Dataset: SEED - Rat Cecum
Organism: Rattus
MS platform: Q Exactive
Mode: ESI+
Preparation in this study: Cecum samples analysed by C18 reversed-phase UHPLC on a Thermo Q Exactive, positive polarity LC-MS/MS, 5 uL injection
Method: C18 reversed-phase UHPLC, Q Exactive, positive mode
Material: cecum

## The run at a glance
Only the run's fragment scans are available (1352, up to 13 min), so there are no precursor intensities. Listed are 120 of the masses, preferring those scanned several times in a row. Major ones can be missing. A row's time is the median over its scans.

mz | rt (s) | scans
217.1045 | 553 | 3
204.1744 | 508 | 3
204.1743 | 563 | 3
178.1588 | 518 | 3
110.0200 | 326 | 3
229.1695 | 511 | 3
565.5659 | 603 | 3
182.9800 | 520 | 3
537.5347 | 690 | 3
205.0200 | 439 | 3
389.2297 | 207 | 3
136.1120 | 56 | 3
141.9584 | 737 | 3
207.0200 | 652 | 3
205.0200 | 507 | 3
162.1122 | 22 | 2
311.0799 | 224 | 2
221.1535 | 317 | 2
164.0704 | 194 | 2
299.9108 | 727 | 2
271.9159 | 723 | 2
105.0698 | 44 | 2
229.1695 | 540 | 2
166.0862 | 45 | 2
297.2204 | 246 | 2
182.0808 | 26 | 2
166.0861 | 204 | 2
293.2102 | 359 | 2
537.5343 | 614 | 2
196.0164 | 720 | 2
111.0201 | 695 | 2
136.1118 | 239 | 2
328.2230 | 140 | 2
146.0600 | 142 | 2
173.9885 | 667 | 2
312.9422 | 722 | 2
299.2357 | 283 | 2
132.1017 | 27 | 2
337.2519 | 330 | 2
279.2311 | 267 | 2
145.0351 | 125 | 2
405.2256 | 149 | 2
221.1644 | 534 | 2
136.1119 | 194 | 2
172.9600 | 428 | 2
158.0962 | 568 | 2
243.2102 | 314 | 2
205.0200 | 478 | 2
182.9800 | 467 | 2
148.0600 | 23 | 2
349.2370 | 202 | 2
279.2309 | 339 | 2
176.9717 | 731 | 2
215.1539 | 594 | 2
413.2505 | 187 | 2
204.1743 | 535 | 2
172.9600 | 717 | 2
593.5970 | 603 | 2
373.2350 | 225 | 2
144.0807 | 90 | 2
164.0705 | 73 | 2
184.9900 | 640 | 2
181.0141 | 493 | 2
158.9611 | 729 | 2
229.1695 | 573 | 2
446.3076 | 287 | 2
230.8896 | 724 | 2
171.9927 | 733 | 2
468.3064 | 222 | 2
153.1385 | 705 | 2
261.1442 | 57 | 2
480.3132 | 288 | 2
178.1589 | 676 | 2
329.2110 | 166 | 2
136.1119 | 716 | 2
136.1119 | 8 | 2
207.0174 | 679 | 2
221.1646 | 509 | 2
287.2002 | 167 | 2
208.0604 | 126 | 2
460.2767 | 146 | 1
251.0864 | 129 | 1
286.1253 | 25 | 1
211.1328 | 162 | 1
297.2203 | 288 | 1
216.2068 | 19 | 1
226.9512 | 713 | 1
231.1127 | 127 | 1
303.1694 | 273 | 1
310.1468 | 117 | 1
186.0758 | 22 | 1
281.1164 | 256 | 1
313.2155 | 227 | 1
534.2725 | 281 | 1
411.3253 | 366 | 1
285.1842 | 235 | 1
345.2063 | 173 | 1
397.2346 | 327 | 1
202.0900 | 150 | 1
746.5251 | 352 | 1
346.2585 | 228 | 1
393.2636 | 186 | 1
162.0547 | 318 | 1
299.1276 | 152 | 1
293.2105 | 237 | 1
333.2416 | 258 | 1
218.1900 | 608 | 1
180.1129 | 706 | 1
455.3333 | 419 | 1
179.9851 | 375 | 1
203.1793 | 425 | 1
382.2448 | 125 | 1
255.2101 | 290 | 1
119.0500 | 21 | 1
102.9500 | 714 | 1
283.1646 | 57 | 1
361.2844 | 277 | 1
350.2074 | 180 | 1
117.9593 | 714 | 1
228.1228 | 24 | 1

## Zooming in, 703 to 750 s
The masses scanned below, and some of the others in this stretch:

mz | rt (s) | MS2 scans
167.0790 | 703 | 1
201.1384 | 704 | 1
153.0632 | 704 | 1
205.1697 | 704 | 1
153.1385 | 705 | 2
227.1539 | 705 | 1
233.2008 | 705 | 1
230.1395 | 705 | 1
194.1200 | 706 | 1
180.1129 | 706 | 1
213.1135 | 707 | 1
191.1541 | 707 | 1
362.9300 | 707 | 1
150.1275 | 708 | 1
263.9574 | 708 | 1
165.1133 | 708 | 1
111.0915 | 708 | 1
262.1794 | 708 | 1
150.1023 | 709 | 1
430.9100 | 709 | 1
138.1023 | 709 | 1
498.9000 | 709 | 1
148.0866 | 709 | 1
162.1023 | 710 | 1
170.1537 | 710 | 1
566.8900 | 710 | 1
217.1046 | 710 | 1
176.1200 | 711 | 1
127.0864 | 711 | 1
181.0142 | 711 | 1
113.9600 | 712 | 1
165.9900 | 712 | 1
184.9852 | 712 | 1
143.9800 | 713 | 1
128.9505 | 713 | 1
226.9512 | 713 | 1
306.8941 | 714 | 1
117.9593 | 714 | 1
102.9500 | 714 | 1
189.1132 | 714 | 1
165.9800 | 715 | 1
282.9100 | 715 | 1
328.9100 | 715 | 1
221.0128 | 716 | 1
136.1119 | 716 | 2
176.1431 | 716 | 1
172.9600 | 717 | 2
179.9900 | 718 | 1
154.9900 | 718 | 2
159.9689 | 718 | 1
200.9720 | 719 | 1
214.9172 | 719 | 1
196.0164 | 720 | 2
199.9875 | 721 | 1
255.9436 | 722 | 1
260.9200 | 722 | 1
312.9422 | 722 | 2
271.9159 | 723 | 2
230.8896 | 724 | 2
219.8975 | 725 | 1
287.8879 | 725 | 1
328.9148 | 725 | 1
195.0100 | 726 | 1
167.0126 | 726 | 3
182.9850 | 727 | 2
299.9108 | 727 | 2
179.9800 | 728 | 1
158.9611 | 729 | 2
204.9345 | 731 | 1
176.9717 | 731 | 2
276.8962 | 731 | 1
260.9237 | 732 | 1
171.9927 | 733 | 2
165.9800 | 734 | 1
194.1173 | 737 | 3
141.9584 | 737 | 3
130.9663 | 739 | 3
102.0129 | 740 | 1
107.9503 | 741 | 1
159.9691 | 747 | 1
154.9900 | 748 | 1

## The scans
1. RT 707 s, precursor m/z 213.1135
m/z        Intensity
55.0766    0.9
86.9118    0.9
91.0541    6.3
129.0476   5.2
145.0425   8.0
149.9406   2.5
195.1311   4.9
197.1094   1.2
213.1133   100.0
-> Ion formula probably C12H13N4+. This scan alone may not settle the call.

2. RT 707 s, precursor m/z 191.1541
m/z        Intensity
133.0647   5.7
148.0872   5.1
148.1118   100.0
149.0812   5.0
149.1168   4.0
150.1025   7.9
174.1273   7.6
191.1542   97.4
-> Likely formula C12H18N2 ([M+H]+, ion C12H19N2+).
Peak formulas, by exact mass:
- 148.1118 C10H14N+ (loss of C2H5N)
- 174.1273 C12H16N+ (loss of NH3)
- 191.1542 C12H19N2+ precursor

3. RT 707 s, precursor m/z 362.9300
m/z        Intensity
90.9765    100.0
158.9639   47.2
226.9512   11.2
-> Reads as salt cluster ion.

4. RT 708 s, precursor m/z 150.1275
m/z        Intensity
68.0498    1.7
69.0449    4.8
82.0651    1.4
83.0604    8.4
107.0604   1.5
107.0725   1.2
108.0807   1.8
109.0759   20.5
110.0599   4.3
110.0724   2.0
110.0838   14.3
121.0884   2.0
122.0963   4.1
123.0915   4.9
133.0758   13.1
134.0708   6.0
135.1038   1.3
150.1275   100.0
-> Ion formula C10H16N+; adduct and structure open.

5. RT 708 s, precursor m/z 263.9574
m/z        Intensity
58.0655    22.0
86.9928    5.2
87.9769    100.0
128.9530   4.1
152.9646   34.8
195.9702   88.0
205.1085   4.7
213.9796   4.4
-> Reads as inorganic or metal-containing ion.

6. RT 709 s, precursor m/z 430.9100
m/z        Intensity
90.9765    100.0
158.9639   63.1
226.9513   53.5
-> Reads as salt cluster ion.

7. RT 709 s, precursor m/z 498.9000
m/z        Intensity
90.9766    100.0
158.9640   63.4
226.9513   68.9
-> Reads as salt cluster ion.

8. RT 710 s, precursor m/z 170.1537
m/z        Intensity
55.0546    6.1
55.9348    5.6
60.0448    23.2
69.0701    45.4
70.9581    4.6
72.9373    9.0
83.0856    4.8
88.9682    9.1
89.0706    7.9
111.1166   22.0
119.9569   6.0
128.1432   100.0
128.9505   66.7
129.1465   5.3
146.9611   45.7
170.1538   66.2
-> Ion formula probably C10H20NO+. This scan alone may not settle the call.
Peak formulas, by exact mass:
- 55.0546 C4H7+
- 60.0448 C2H6NO+
- 69.0701 C5H9+
- 83.0856 C6H11+ (loss of C4H9NO)
- 111.1166 C8H15+ (loss of C2H5NO)
- 128.1432 C8H18N+ (loss of C2H2O)
- 170.1538 C10H20NO+ precursor

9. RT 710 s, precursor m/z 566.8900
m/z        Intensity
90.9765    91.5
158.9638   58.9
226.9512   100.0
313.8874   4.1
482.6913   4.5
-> Reads as salt cluster ion.

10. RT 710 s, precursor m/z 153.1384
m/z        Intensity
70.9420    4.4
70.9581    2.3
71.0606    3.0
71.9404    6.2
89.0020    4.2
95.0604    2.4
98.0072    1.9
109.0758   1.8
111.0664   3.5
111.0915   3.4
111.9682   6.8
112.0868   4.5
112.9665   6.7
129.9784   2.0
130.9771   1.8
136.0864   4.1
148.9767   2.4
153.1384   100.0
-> Ion formula C9H17N2+; adduct and structure open. This scan alone may not settle the call.

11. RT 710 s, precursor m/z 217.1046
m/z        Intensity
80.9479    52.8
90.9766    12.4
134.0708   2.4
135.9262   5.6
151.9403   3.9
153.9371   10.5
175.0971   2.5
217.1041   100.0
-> Reads as inorganic or metal-containing ion. This scan alone may not settle the call.

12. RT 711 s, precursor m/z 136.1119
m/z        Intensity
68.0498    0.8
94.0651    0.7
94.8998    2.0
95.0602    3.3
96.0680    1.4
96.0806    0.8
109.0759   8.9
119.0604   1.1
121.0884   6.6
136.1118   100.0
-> Ion formula C9H14N+; adduct and structure open.

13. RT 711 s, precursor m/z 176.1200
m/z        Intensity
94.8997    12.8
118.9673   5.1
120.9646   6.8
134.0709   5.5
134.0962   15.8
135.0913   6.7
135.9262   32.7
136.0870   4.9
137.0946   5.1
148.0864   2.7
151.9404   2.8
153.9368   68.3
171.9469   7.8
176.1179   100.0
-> Reads as inorganic or metal-containing ion. This scan alone may not settle the call.

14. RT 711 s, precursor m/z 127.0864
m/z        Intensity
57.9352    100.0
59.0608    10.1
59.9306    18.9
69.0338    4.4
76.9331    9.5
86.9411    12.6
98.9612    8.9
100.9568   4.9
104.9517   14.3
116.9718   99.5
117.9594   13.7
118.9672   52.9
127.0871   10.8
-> Likely formula C6H10N2O ([M+H]+, ion C6H11N2O+). Some main peaks are unassigned, so the spectrum may be mixed.

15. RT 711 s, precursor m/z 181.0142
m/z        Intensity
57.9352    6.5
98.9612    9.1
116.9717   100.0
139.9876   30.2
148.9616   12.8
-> Reads as inorganic or metal-containing ion.

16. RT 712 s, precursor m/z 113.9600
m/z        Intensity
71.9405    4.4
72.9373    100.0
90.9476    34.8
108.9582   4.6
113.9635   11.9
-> Reads as inorganic or metal-containing ion.

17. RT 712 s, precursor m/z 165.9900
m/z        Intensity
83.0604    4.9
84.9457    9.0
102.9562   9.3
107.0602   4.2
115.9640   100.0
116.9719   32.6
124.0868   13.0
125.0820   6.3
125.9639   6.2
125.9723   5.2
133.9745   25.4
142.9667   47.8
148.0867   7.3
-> Reads as inorganic or metal-containing ion.

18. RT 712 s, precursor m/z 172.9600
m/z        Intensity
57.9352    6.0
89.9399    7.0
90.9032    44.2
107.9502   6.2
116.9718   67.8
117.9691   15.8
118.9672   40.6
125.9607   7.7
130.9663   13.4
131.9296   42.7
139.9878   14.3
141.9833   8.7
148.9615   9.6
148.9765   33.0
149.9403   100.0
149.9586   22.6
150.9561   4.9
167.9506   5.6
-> Reads as inorganic or metal-containing ion.

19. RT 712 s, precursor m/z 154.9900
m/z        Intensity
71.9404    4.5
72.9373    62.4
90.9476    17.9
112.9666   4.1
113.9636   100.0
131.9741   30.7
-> Reads as inorganic or metal-containing ion.

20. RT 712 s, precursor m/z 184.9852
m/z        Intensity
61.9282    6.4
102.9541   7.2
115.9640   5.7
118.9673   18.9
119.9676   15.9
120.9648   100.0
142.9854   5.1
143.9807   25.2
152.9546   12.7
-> Reads as inorganic or metal-containing ion.

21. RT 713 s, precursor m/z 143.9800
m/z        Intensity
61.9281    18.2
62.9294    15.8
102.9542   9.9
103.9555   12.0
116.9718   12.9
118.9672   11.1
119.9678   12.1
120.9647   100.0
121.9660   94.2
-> Reads as inorganic or metal-containing ion.

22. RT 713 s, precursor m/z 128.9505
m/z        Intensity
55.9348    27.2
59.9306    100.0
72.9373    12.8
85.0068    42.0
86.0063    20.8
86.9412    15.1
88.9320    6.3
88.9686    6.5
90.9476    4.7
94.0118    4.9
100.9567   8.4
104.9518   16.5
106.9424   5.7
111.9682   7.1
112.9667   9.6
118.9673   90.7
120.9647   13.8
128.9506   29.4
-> Reads as inorganic or metal-containing ion.

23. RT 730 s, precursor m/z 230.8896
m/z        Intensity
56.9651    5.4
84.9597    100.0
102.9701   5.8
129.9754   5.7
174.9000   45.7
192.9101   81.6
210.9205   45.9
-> Reads as inorganic or metal-containing ion.

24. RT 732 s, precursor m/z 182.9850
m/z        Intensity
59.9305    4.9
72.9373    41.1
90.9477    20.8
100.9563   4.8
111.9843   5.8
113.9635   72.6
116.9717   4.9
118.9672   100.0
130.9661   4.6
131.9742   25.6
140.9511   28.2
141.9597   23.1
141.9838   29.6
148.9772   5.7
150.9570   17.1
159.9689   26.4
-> Reads as inorganic or metal-containing ion.

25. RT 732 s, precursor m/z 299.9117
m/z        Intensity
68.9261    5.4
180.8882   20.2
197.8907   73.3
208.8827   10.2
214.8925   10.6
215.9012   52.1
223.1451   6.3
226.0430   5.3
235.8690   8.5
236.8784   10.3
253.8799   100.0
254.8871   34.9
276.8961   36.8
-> Reads as inorganic or metal-containing ion.

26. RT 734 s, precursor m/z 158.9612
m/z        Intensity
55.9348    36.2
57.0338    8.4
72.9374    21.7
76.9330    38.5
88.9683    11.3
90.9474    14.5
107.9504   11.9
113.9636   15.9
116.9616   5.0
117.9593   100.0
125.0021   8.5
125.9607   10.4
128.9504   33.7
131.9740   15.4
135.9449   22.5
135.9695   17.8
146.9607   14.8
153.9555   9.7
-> Reads as inorganic or metal-containing ion.

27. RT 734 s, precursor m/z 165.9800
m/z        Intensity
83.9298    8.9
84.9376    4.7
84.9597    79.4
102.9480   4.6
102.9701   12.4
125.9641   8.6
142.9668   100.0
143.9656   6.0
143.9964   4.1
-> Reads as inorganic or metal-containing ion.

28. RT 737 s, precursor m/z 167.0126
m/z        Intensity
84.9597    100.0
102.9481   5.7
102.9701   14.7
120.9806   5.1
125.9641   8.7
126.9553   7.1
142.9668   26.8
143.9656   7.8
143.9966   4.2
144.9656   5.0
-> Reads as inorganic or metal-containing ion.

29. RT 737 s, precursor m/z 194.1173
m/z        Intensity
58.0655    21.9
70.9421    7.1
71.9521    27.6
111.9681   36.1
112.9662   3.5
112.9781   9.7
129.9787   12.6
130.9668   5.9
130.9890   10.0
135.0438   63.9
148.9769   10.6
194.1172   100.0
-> Likely formula C11H16NO2 ([M]+, ion C11H16NO2+).

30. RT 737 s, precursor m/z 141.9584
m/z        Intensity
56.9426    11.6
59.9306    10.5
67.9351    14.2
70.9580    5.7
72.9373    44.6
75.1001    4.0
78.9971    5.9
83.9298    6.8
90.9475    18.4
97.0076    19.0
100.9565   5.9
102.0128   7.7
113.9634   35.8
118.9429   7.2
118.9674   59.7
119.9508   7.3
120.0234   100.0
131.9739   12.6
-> Reads as inorganic or metal-containing ion.

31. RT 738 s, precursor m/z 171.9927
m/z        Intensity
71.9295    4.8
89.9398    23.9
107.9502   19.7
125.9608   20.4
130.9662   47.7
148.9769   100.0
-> Reads as inorganic or metal-containing ion.

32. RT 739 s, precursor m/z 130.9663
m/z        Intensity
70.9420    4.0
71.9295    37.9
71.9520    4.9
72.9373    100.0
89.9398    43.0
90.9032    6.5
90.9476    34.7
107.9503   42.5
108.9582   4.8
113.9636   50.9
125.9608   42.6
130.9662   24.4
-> Reads as inorganic or metal-containing ion.

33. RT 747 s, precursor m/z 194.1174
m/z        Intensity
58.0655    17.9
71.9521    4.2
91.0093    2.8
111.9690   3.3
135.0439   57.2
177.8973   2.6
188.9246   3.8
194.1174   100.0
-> Tentatively Butyl 4-aminobenzoate, CCCCOC(=O)c1ccc(N)cc1 (C11H15NO2, [M+H]+). This scan alone may not settle the call.
Candidates for C11H15NO2 [M+H]+, with the chance of each:
- Butyl 4-aminobenzoate, CCCCOC(=O)c1ccc(N)cc1: 58%
- 1,3-Benzodioxolylbutanamine, CCC(N)Cc1ccc2c(c1)OCO2: 3%
- none of these: 39%
Peak formulas, by exact mass:
- 58.0655 C3H8N+
- 135.0439 C8H7O2+ (loss of C3H9N)
- 194.1174 C11H16NO2+ precursor

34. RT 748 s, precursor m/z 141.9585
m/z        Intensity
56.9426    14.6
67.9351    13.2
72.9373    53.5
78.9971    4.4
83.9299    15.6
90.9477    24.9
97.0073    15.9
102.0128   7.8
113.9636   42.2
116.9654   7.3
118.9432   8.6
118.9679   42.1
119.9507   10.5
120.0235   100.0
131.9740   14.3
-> Reads as inorganic or metal-containing ion.

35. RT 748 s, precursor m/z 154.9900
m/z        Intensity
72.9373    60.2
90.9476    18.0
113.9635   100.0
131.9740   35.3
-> Reads as inorganic or metal-containing ion.

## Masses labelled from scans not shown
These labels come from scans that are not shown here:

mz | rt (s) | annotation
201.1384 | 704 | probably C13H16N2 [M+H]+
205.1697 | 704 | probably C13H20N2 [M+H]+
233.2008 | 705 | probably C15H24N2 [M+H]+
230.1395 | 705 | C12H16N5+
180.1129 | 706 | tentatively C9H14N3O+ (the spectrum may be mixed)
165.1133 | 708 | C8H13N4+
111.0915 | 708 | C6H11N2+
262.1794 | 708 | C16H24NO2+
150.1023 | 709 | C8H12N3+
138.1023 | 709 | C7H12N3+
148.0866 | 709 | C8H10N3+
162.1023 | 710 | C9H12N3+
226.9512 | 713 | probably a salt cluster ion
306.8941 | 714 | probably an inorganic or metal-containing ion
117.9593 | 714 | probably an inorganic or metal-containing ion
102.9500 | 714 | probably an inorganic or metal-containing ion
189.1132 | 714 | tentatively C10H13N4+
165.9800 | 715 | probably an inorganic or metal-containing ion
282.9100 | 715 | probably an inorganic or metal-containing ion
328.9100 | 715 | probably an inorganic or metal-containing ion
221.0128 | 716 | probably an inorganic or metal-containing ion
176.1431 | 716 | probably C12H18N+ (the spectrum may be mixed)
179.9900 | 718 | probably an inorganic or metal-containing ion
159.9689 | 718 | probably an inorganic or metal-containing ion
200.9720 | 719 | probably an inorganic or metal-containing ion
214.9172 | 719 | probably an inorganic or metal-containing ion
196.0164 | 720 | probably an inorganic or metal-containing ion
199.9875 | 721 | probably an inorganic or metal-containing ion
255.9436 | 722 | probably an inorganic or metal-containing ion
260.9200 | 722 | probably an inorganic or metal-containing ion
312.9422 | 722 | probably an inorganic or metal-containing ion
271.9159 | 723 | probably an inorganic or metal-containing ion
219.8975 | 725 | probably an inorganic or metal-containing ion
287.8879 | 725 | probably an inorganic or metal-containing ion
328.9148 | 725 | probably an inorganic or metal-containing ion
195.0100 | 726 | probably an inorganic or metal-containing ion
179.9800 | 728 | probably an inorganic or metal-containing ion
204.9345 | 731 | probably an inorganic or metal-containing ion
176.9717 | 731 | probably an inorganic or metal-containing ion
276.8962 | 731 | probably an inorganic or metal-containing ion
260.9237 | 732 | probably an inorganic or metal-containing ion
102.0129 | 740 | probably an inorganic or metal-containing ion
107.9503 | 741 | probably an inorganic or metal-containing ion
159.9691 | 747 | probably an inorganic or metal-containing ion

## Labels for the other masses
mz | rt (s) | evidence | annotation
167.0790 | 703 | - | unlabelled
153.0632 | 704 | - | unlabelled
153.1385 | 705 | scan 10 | probably C9H17N2+
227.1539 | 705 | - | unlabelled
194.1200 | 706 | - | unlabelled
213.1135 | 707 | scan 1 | tentatively C12H13N4+
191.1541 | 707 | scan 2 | probably C12H18N2 [M+H]+
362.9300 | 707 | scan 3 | probably a salt cluster ion
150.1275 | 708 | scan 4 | probably C10H16N+
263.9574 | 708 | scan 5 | probably an inorganic or metal-containing ion
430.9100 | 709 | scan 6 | probably a salt cluster ion
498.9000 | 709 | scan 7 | probably a salt cluster ion
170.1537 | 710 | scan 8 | tentatively C10H20NO+
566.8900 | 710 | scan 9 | probably a salt cluster ion
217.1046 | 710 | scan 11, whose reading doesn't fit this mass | unlabelled
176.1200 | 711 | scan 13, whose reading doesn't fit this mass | unlabelled
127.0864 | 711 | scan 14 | probably C6H10N2O [M+H]+ (the spectrum may be mixed)
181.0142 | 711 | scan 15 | probably an inorganic or metal-containing ion
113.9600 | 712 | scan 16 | probably an inorganic or metal-containing ion
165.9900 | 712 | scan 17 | probably an inorganic or metal-containing ion
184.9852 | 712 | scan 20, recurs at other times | probably an inorganic or metal-containing ion (perhaps background, or a peak's tail)
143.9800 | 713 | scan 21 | probably an inorganic or metal-containing ion
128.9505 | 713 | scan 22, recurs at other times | probably an inorganic or metal-containing ion (perhaps background, or a peak's tail)
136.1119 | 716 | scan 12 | probably C9H14N+
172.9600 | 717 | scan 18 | probably an inorganic or metal-containing ion
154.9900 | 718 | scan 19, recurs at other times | probably an inorganic or metal-containing ion (perhaps background, or a peak's tail)
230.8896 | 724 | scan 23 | probably an inorganic or metal-containing ion
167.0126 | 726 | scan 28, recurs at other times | probably an inorganic or metal-containing ion (perhaps background, or a peak's tail)
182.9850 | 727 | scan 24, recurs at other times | probably an inorganic or metal-containing ion (perhaps background, or a peak's tail)
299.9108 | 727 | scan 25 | probably an inorganic or metal-containing ion
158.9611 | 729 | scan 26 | probably an inorganic or metal-containing ion
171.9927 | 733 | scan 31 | probably an inorganic or metal-containing ion
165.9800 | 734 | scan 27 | probably an inorganic or metal-containing ion
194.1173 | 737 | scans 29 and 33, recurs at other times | tentatively Butyl 4-aminobenzoate, C11H15NO2 [M+H]+ (perhaps background, or a peak's tail)
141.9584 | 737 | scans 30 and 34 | probably an inorganic or metal-containing ion
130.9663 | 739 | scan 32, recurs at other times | probably an inorganic or metal-containing ion (perhaps background, or a peak's tail)
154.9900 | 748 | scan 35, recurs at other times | probably an inorganic or metal-containing ion (perhaps background, or a peak's tail)